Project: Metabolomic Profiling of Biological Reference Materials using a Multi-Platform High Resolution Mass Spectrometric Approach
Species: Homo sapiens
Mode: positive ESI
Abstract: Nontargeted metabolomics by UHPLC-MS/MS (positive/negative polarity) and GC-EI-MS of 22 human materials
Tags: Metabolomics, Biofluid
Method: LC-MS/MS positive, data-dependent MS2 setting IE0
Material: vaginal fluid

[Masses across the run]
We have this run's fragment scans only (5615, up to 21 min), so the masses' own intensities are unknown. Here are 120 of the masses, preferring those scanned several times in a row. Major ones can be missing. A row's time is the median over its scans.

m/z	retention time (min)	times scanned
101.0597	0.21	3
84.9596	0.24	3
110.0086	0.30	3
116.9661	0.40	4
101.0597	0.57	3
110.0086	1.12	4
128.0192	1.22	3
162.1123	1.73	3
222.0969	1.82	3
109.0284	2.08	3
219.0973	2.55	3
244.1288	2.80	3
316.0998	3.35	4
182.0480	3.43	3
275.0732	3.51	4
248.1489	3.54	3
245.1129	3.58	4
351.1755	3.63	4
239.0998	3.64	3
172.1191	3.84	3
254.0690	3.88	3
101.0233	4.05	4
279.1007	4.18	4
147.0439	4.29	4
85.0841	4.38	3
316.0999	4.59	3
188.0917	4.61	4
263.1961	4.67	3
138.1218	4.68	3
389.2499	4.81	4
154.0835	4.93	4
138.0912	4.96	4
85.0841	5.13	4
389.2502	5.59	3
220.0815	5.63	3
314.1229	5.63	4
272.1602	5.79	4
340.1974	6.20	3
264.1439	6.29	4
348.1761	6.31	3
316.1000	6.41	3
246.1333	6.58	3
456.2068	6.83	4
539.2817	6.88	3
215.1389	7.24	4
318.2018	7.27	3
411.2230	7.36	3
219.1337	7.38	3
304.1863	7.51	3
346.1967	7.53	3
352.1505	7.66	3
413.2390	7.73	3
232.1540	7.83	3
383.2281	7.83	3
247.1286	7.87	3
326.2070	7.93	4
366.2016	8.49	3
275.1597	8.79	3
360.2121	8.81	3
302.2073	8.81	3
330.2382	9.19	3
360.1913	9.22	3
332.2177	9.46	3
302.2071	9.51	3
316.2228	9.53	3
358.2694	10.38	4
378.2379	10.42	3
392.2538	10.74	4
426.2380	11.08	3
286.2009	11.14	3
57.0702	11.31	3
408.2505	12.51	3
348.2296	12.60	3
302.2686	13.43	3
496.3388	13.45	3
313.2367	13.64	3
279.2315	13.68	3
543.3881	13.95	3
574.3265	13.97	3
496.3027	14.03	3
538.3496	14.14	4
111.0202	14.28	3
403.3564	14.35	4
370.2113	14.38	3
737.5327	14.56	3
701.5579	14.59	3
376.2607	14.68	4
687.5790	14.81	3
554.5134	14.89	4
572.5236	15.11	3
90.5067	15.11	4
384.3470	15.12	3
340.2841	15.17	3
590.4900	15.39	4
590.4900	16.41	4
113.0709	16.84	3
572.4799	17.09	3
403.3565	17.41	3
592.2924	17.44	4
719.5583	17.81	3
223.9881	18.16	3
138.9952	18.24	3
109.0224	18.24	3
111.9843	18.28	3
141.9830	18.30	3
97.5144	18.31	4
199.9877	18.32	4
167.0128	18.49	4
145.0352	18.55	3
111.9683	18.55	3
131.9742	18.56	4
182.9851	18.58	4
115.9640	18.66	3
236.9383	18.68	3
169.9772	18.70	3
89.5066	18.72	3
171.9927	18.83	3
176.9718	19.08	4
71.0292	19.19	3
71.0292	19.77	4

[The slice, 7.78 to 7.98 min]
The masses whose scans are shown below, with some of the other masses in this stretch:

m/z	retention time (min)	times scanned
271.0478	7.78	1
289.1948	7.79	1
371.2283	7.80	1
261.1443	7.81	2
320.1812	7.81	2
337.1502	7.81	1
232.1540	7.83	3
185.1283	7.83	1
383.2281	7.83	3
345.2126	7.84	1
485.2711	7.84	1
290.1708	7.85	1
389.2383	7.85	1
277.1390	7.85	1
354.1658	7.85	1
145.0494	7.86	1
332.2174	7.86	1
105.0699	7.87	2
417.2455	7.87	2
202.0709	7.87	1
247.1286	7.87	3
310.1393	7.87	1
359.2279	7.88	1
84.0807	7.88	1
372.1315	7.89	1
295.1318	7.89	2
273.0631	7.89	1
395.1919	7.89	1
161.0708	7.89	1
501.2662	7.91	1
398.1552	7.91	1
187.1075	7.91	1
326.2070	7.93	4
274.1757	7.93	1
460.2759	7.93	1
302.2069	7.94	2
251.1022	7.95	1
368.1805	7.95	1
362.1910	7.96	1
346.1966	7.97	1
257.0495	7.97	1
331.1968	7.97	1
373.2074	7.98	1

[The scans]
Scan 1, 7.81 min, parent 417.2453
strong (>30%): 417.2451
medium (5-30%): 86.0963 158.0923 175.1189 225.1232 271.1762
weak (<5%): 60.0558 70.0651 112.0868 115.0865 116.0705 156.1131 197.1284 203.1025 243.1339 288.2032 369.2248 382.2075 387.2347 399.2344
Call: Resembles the [M+H]+ spectrum of isoleucylarginine (CCC(C)C(N)C(=O)NC(CCCN=C(N)N)C(=O)O, m/z 288.2030); the precursor differs by +C5H7NO3. That gives C17H32N6O6 ([M+H]+). The link is tentative.
Peak formulas, by exact mass: 70.0651 = C4H8N+; 86.0963 = C5H12N+; 112.0868 = C5H10N3+; 115.0865 = C5H11N2O+; 116.0705 = C5H10NO2+; 156.1131 = C7H14N3O+; 158.0923 = C6H12N3O2+; 175.1189 = C6H15N4O2+; 271.1762 = C12H23N4O3+; 382.2075 = C17H28N5O5+ (loss of H2O + NH3); 399.2344 = C17H31N6O5+ (loss of H2O); 417.2451 = C17H33N6O6+ (precursor)

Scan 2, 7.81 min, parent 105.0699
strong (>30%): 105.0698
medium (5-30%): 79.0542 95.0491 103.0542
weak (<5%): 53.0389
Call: Composition C8H9+; not identified further.
Peak formulas, by exact mass: 53.0389 = C4H5+ (loss of C4H4); 79.0542 = C6H7+ (loss of C2H2); 105.0698 = C8H9+ (precursor)

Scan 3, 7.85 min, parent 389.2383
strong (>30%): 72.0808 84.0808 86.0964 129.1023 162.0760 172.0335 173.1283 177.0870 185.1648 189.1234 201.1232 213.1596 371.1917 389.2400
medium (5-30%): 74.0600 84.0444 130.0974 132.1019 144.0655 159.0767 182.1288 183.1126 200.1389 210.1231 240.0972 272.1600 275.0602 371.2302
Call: Tentative composition C17H33N4O6+. This scan alone may not settle the call.
Peak formulas, by exact mass: 72.0808 = C4H10N+; 74.0600 = C3H8NO+; 84.0444 = C4H6NO+; 84.0808 = C5H10N+; 86.0964 = C5H12N+; 129.1023 = C6H13N2O+; 130.0974 = C5H12N3O+; 132.1019 = C6H14NO2+; 144.0655 = C6H10NO3+; 159.0767 = C6H11N2O3+; 162.0760 = C6H12NO4+; 173.1283 = C8H17N2O2+; 177.0870 = C6H13N2O4+; 182.1288 = C9H16N3O+; 183.1126 = C9H15N2O2+; 185.1648 = C10H21N2O+; 189.1234 = C8H17N2O3+; 200.1389 = C9H18N3O2+; 201.1232 = C9H17N2O3+; 210.1231 = C10H16N3O2+; 213.1596 = C11H21N2O2+; 272.1600 = C12H22N3O4+; 389.2400 = C17H33N4O6+ (precursor)

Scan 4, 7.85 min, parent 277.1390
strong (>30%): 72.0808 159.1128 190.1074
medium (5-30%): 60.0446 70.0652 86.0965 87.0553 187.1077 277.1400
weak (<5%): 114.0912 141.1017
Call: Ion C11H21N2O6+, likely [M+H]+ of C11H20N2O6; structure open. Likely class: Carboxylic acids and derivatives.
Peak formulas, by exact mass: 60.0446 = C2H6NO+; 70.0652 = C4H8N+; 72.0808 = C4H10N+; 86.0965 = C5H12N+; 87.0553 = C3H7N2O+; 114.0912 = C6H12NO+; 141.1017 = C7H13N2O+; 159.1128 = C7H15N2O2+; 187.1077 = C8H15N2O3+ (loss of C3H6O3); 190.1074 = C8H16NO4+ (loss of C3H5NO2); 277.1400 = C11H21N2O6+ (precursor)

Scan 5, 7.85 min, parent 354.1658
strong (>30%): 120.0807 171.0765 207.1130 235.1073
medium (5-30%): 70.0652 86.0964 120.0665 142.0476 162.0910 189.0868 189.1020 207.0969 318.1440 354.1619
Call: [M+H]+ of C16H23N3O6; a weak lead is Phe-Ser-Thr, CC(O)C(NC(=O)C(CO)NC(=O)C(N)Cc1ccccc1)C(=O)O or something close to it. Likely class: Polypeptides.
Peak formulas, by exact mass: 70.0652 = C4H8N+; 86.0964 = C5H12N+; 120.0665 = C4H10NO3+; 120.0807 = C8H10N+; 162.0910 = C10H12NO+; 171.0765 = C7H11N2O3+; 189.0868 = C7H13N2O4+; 189.1020 = C11H13N2O+; 207.0969 = C7H15N2O5+; 207.1130 = C11H15N2O2+; 235.1073 = C12H15N2O3+; 318.1440 = C16H20N3O4+ (loss of 2 H2O); 354.1619 = C16H24N3O6+ (precursor)

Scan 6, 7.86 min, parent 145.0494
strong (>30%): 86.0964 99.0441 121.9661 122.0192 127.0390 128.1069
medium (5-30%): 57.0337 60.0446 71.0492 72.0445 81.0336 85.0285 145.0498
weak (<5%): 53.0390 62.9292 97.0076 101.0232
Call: Neutral losses: H2O to 127.0390, CH2O2 to 99.0441, C2H4O2 to 85.0285, C2H2O3 to 71.0492. Small ions: 127.0390 C6H7O3+, 99.0441 C5H7O2+, 85.0285 C4H5O2+, 81.0336 C5H5O+, 72.0445 C3H6NO+, 71.0492 C4H7O+, 57.0337 C3H5O+. No confident formula. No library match.

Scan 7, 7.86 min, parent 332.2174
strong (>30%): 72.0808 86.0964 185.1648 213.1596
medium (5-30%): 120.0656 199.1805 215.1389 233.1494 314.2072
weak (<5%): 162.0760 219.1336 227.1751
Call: Ion C15H30N3O5+, likely [M+H]+ of C15H29N3O5; structure open.
Structure candidates for C15H29N3O5 [M+H]+, most likely first: 0.09 Leu-Val-Thr, CC(C)CC(N)C(=O)NC(C(=O)NC(C(=O)O)C(C)O)C(C)C; 0.03 Ile-Val-Thr, CCC(C)C(N)C(=O)NC(C(=O)NC(C(=O)O)C(C)O)C(C)C; 0.88 not listed
Peak formulas, by exact mass: 72.0808 = C4H10N+; 86.0964 = C5H12N+; 120.0656 = C4H10NO3+; 162.0760 = C6H12NO4+; 185.1648 = C10H21N2O+; 199.1805 = C11H23N2O+; 213.1596 = C11H21N2O2+; 215.1389 = C10H19N2O3+; 219.1336 = C9H19N2O4+; 227.1751 = C12H23N2O2+; 233.1494 = C10H21N2O4+ (loss of C5H9NO); 314.2072 = C15H28N3O4+ (loss of H2O)

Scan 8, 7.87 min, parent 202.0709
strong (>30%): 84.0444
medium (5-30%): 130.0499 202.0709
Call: Ion C8H12NO5+, likely [M+H]+ of C8H11NO5; structure open. Likely class: Carboxylic acids and derivatives.
Peak formulas, by exact mass: 84.0444 = C4H6NO+; 130.0499 = C5H8NO3+ (loss of C3H4O2); 202.0709 = C8H12NO5+ (precursor)

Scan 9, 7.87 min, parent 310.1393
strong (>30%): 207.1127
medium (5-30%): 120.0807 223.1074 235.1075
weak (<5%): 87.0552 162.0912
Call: Likely Ser-Phe-Gly, NC(CO)C(=O)NC(Cc1ccccc1)C(=O)NCC(=O)O or a close isomer (C14H19N3O5, [M+H]+). Likely class: Polypeptides.
Peak formulas, by exact mass: 87.0552 = C3H7N2O+; 120.0807 = C8H10N+; 162.0912 = C10H12NO+; 207.1127 = C11H15N2O2+; 223.1074 = C11H15N2O3+ (loss of C3H5NO2); 235.1075 = C12H15N2O3+ (loss of C2H5NO2)

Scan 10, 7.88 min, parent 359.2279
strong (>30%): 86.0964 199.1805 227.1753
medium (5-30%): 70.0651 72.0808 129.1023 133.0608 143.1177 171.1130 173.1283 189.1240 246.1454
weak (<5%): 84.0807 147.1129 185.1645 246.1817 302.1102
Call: Ion C16H31N4O5+, likely [M+H]+ of C16H30N4O5; structure open. Likely class: Polypeptides.
Peak formulas, by exact mass: 70.0651 = C4H8N+; 72.0808 = C4H10N+; 84.0807 = C5H10N+; 86.0964 = C5H12N+; 129.1023 = C6H13N2O+; 133.0608 = C4H9N2O3+; 143.1177 = C7H15N2O+; 147.1129 = C6H15N2O2+; 171.1130 = C8H15N2O2+; 173.1283 = C8H17N2O2+; 185.1645 = C10H21N2O+; 189.1240 = C8H17N2O3+; 199.1805 = C11H23N2O+; 227.1753 = C12H23N2O2+; 246.1454 = C10H20N3O4+; 246.1817 = C11H24N3O3+

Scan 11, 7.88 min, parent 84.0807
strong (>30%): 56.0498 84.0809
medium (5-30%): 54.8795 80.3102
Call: Ion C5H10N+, likely [M+H]+ of C5H9N; structure open. This scan alone may not settle the call.
Structure candidates for C5H9N [M+H]+, most likely first: 0.31 Pentanenitrile, CCCCC#N; 0.05 2-Methylbutyronitrile, CCC(C)C#N; 0.03 1-methyl-1-azaspiro[2.2]pentane, CN1CC12CC2; 0.61 not listed
Peak formulas, by exact mass: 56.0498 = C3H6N+ (loss of C2H4); 84.0809 = C5H10N+ (precursor)

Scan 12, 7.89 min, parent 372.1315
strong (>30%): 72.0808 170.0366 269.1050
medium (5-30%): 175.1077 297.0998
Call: Ion C16H23ClN3O5+, likely [M+H]+ of C16H22ClN3O5; structure open. Likely class: Carboxylic acids and derivatives.
Structure candidates for C16H22ClN3O5 [M+H]+, most likely first: 0.24 CC(C)C(NC(=O)C(N)Cc1ccc(O)c(Cl)c1)C(=O)NCC(=O)O (in silico); 0.76 not listed
Peak formulas, by exact mass: 72.0808 = C4H10N+; 170.0366 = C8H9ClNO+; 175.1077 = C7H15N2O3+; 269.1050 = C13H18ClN2O2+; 297.0998 = C14H18ClN2O3+ (loss of C2H5NO2)

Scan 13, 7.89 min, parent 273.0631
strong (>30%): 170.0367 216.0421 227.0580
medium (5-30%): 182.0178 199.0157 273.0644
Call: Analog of Gly-Tyr (NCC(O)=NC(Cc1ccc(O)cc1)C(=O)O); mass difference +33.9610, +Cl -H. Formula C11H13ClN2O4, [M+H]+. Reads as a chlorinated form. The scaffold is a hypothesis.
Peak formulas, by exact mass: 170.0367 = C8H9ClNO+; 199.0157 = C9H8ClO3+ (loss of C2H6N2O); 216.0421 = C9H11ClNO3+ (loss of C2H3NO); 227.0580 = C10H12ClN2O2+ (loss of CH2O2); 273.0644 = C11H14ClN2O4+ (precursor)

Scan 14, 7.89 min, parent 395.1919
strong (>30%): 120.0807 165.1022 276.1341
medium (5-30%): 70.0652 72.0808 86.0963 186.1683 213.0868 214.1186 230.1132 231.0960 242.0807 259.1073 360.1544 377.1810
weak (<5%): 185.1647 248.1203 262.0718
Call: [M+H]+ of C18H26N4O6; a weak lead is Phe-Gln-Thr, CC(O)C(NC(=O)C(CCC(N)=O)NC(=O)C(N)Cc1ccccc1)C(=O)O or something close to it.
Peak formulas, by exact mass: 70.0652 = C4H8N+; 72.0808 = C4H10N+; 86.0963 = C5H12N+; 120.0807 = C8H10N+; 165.1022 = C9H13N2O+; 185.1647 = C10H21N2O+; 213.0868 = C9H13N2O4+; 214.1186 = C9H16N3O3+; 230.1132 = C9H16N3O4+; 259.1073 = C14H15N2O3+; 262.0718 = C13H12NO5+; 276.1341 = C14H18N3O3+; 360.1544 = C18H22N3O5+ (loss of H2O + NH3); 377.1810 = C18H25N4O5+ (loss of H2O)

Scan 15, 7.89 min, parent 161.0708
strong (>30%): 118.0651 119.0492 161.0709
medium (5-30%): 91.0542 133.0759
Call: Ion C9H9N2O+, likely [M+H]+ of C9H8N2O; structure open.
Peak formulas, by exact mass: 91.0542 = C7H7+ (loss of C2H2N2O); 118.0651 = C8H8N+ (loss of HNCO); 119.0492 = C8H7O+ (loss of CH2N2); 133.0759 = C8H9N2+ (loss of CO); 161.0709 = C9H9N2O+ (precursor)

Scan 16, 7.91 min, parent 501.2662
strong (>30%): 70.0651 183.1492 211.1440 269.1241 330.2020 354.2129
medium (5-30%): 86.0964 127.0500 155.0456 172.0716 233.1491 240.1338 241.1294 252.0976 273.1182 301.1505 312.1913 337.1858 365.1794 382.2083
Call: Ion C21H37N6O8+, likely [M+H]+ of C21H36N6O8; structure open. Likely class: Polypeptides.
Peak formulas, by exact mass: 70.0651 = C4H8N+; 86.0964 = C5H12N+; 127.0500 = C5H7N2O2+; 155.0456 = C6H7N2O3+; 172.0716 = C6H10N3O3+; 183.1492 = C10H19N2O+; 211.1440 = C11H19N2O2+; 233.1491 = C10H21N2O4+; 240.1338 = C11H18N3O3+; 241.1294 = C10H17N4O3+; 252.0976 = C11H14N3O4+; 269.1241 = C11H17N4O4+; 301.1505 = C12H21N4O5+; 312.1913 = C15H26N3O4+; 330.2020 = C15H28N3O5+; 337.1858 = C15H29O8+; 382.2083 = C17H28N5O5+

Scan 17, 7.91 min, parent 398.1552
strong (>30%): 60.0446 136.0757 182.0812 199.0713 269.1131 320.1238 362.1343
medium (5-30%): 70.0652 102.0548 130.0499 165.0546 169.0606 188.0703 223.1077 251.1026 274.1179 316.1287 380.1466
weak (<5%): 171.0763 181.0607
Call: Ion C17H24N3O8+, likely [M+H]+ of C17H23N3O8; structure open. Likely class: Polypeptides.
Structure candidates for C17H23N3O8 [M+H]+, most likely first: 0.11 CC(=O)NC(CO)C(=O)NC(CO)C(=O)NC(Cc1ccc(O)cc1)C(=O)O (in silico); 0.07 Glu-Ser-Tyr, NC(CCC(=O)O)C(=O)NC(CO)C(=O)NC(Cc1ccc(O)cc1)C(=O)O; 0.82 not listed
Peak formulas, by exact mass: 60.0446 = C2H6NO+; 70.0652 = C4H8N+; 102.0548 = C4H8NO2+; 130.0499 = C5H8NO3+; 136.0757 = C8H10NO+; 165.0546 = C9H9O3+; 169.0606 = C7H9N2O3+; 171.0763 = C7H11N2O3+; 181.0607 = C8H9N2O3+; 182.0812 = C9H12NO3+; 188.0703 = C11H10NO2+; 199.0713 = C8H11N2O4+; 223.1077 = C11H15N2O3+; 251.1026 = C12H15N2O4+; 269.1131 = C12H17N2O5+; 274.1179 = C14H16N3O3+; 316.1287 = C16H18N3O4+; 320.1238 = C15H18N3O5+ (loss of C2H6O3); 362.1343 = C17H20N3O6+ (loss of 2 H2O)

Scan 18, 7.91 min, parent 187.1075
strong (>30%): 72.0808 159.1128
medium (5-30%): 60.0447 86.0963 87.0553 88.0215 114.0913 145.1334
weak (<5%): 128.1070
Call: Composition C8H15N2O3+; not identified further. Likely class: Carboxylic acids and derivatives.
Peak formulas, by exact mass: 60.0447 = C2H6NO+; 72.0808 = C4H10N+; 86.0963 = C5H12N+; 87.0553 = C3H7N2O+; 114.0913 = C6H12NO+ (loss of C2H3NO2); 128.1070 = C7H14NO+ (loss of CHNO2); 159.1128 = C7H15N2O2+ (loss of CO)

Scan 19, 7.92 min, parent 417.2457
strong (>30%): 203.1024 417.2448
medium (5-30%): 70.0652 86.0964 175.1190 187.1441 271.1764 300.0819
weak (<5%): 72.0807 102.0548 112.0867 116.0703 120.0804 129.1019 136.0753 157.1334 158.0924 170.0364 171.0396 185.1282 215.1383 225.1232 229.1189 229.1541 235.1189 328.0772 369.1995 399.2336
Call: Ion C17H33N6O6+, likely [M+H]+ of C17H32N6O6; structure open. Likely class: Polypeptides. This scan alone may not settle the call.
Structure candidates for C17H32N6O6 [M+H]+, most likely first: 0.07 glutamylleucylarginine, CC(C)CC(NC(=O)C(N)CCC(=O)O)C(=O)NC(CCCN=C(N)N)C(=O)O; 0.05 CC(C)CC(NC(=O)CCC(N)C(=O)O)C(=O)NC(CCCN=C(N)N)C(=O)O; 0.04 leucylglutamylarginine, CC(C)CC(N)C(=O)NC(CCC(=O)O)C(=O)NC(CCCN=C(N)N)C(=O)O; 0.84 not listed
Peak formulas, by exact mass: 70.0652 = C4H8N+; 72.0807 = C4H10N+; 86.0964 = C5H12N+; 102.0548 = C4H8NO2+; 112.0867 = C5H10N3+; 116.0703 = C5H10NO2+; 120.0804 = C8H10N+; 129.1019 = C6H13N2O+; 136.0753 = C8H10NO+; 157.1334 = C8H17N2O+; 158.0924 = C6H12N3O2+; 170.0364 = C11H6O2+•; 171.0396 = C6H7N2O4+; 175.1190 = C6H15N4O2+; 185.1282 = C9H17N2O2+; 187.1441 = C9H19N2O2+; 203.1024 = C8H15N2O4+; 215.1383 = C10H19N2O3+; 225.1232 = C11H17N2O3+; 229.1541 = C11H21N2O3+; 271.1764 = C12H23N4O3+; 399.2336 = C17H31N6O5+ (loss of H2O); 417.2448 = C17H33N6O6+ (precursor)

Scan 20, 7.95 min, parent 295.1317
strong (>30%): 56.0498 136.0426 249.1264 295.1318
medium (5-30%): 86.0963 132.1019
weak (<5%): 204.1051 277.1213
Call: Ion C11H23N2O5S+, likely [M+H]+ of C11H22N2O5S; structure open. Likely class: Carboxylic acids and derivatives.
Structure candidates for C11H22N2O5S [M+H]+, most likely first: 0.19 CC(C)CC(NC(=O)C(N)CCS(C)(=O)=O)C(=O)O; 0.14 CCC(C)C(NC(=O)C(N)CCS(C)(=O)=O)C(=O)O; 0.67 not listed
Peak formulas, by exact mass: 56.0498 = C3H6N+; 86.0963 = C5H12N+; 132.1019 = C6H14NO2+; 136.0426 = C4H10NO2S+; 204.1051 = C9H18NO2S+ (loss of C2H5NO3); 249.1264 = C10H21N2O3S+ (loss of CH2O2); 277.1213 = C11H21N2O4S+ (loss of H2O); 295.1318 = C11H23N2O5S+ (precursor)

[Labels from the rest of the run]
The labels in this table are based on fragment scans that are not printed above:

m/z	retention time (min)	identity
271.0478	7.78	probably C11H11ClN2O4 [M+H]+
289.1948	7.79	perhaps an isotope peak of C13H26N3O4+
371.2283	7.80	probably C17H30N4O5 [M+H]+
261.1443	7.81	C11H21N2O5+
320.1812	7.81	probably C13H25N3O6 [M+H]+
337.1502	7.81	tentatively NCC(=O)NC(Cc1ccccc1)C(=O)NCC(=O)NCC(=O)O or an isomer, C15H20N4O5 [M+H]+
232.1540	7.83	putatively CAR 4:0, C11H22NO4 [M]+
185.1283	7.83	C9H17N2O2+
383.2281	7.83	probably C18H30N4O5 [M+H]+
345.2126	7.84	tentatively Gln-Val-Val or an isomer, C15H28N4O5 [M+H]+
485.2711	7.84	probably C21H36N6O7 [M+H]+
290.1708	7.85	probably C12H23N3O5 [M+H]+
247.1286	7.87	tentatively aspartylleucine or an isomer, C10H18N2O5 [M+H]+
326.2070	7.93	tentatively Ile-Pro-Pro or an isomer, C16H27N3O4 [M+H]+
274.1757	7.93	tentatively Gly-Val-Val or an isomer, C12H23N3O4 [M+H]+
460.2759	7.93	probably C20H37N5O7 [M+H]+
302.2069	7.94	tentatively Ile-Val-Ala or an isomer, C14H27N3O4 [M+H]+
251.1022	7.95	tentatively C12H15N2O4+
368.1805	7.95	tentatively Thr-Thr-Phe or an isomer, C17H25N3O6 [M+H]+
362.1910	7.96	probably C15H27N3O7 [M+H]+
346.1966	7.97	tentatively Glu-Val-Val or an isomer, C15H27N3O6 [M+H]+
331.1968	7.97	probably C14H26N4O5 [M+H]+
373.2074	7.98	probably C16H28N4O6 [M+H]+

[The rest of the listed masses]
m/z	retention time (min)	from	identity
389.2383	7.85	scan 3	tentatively C17H33N4O6+
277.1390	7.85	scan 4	probably C11H20N2O6 [M+H]+
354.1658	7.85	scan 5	tentatively Phe-Ser-Thr or an isomer, C16H23N3O6 [M+H]+
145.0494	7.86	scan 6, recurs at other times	no label (perhaps background, or a peak's tail)
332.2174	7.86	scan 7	probably C15H29N3O5 [M+H]+
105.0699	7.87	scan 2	C8H9+
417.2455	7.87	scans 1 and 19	probably C17H32N6O6 [M+H]+
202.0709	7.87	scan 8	probably C8H11NO5 [M+H]+
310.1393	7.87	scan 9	likely Ser-Phe-Gly or an isomer, C14H19N3O5 [M+H]+
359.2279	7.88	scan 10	probably C16H30N4O5 [M+H]+
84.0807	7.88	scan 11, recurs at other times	probably C5H9N [M+H]+ (perhaps background, or a peak's tail)
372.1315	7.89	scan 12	probably C16H22ClN3O5 [M+H]+
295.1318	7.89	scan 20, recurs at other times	probably C11H22N2O5S [M+H]+ (perhaps background, or a peak's tail)
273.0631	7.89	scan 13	probably C11H13ClN2O4 [M+H]+
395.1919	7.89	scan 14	tentatively Phe-Gln-Thr or an isomer, C18H26N4O6 [M+H]+
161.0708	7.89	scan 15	probably C9H8N2O [M+H]+
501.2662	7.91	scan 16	probably C21H36N6O8 [M+H]+
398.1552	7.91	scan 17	probably C17H23N3O8 [M+H]+
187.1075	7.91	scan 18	C8H15N2O3+
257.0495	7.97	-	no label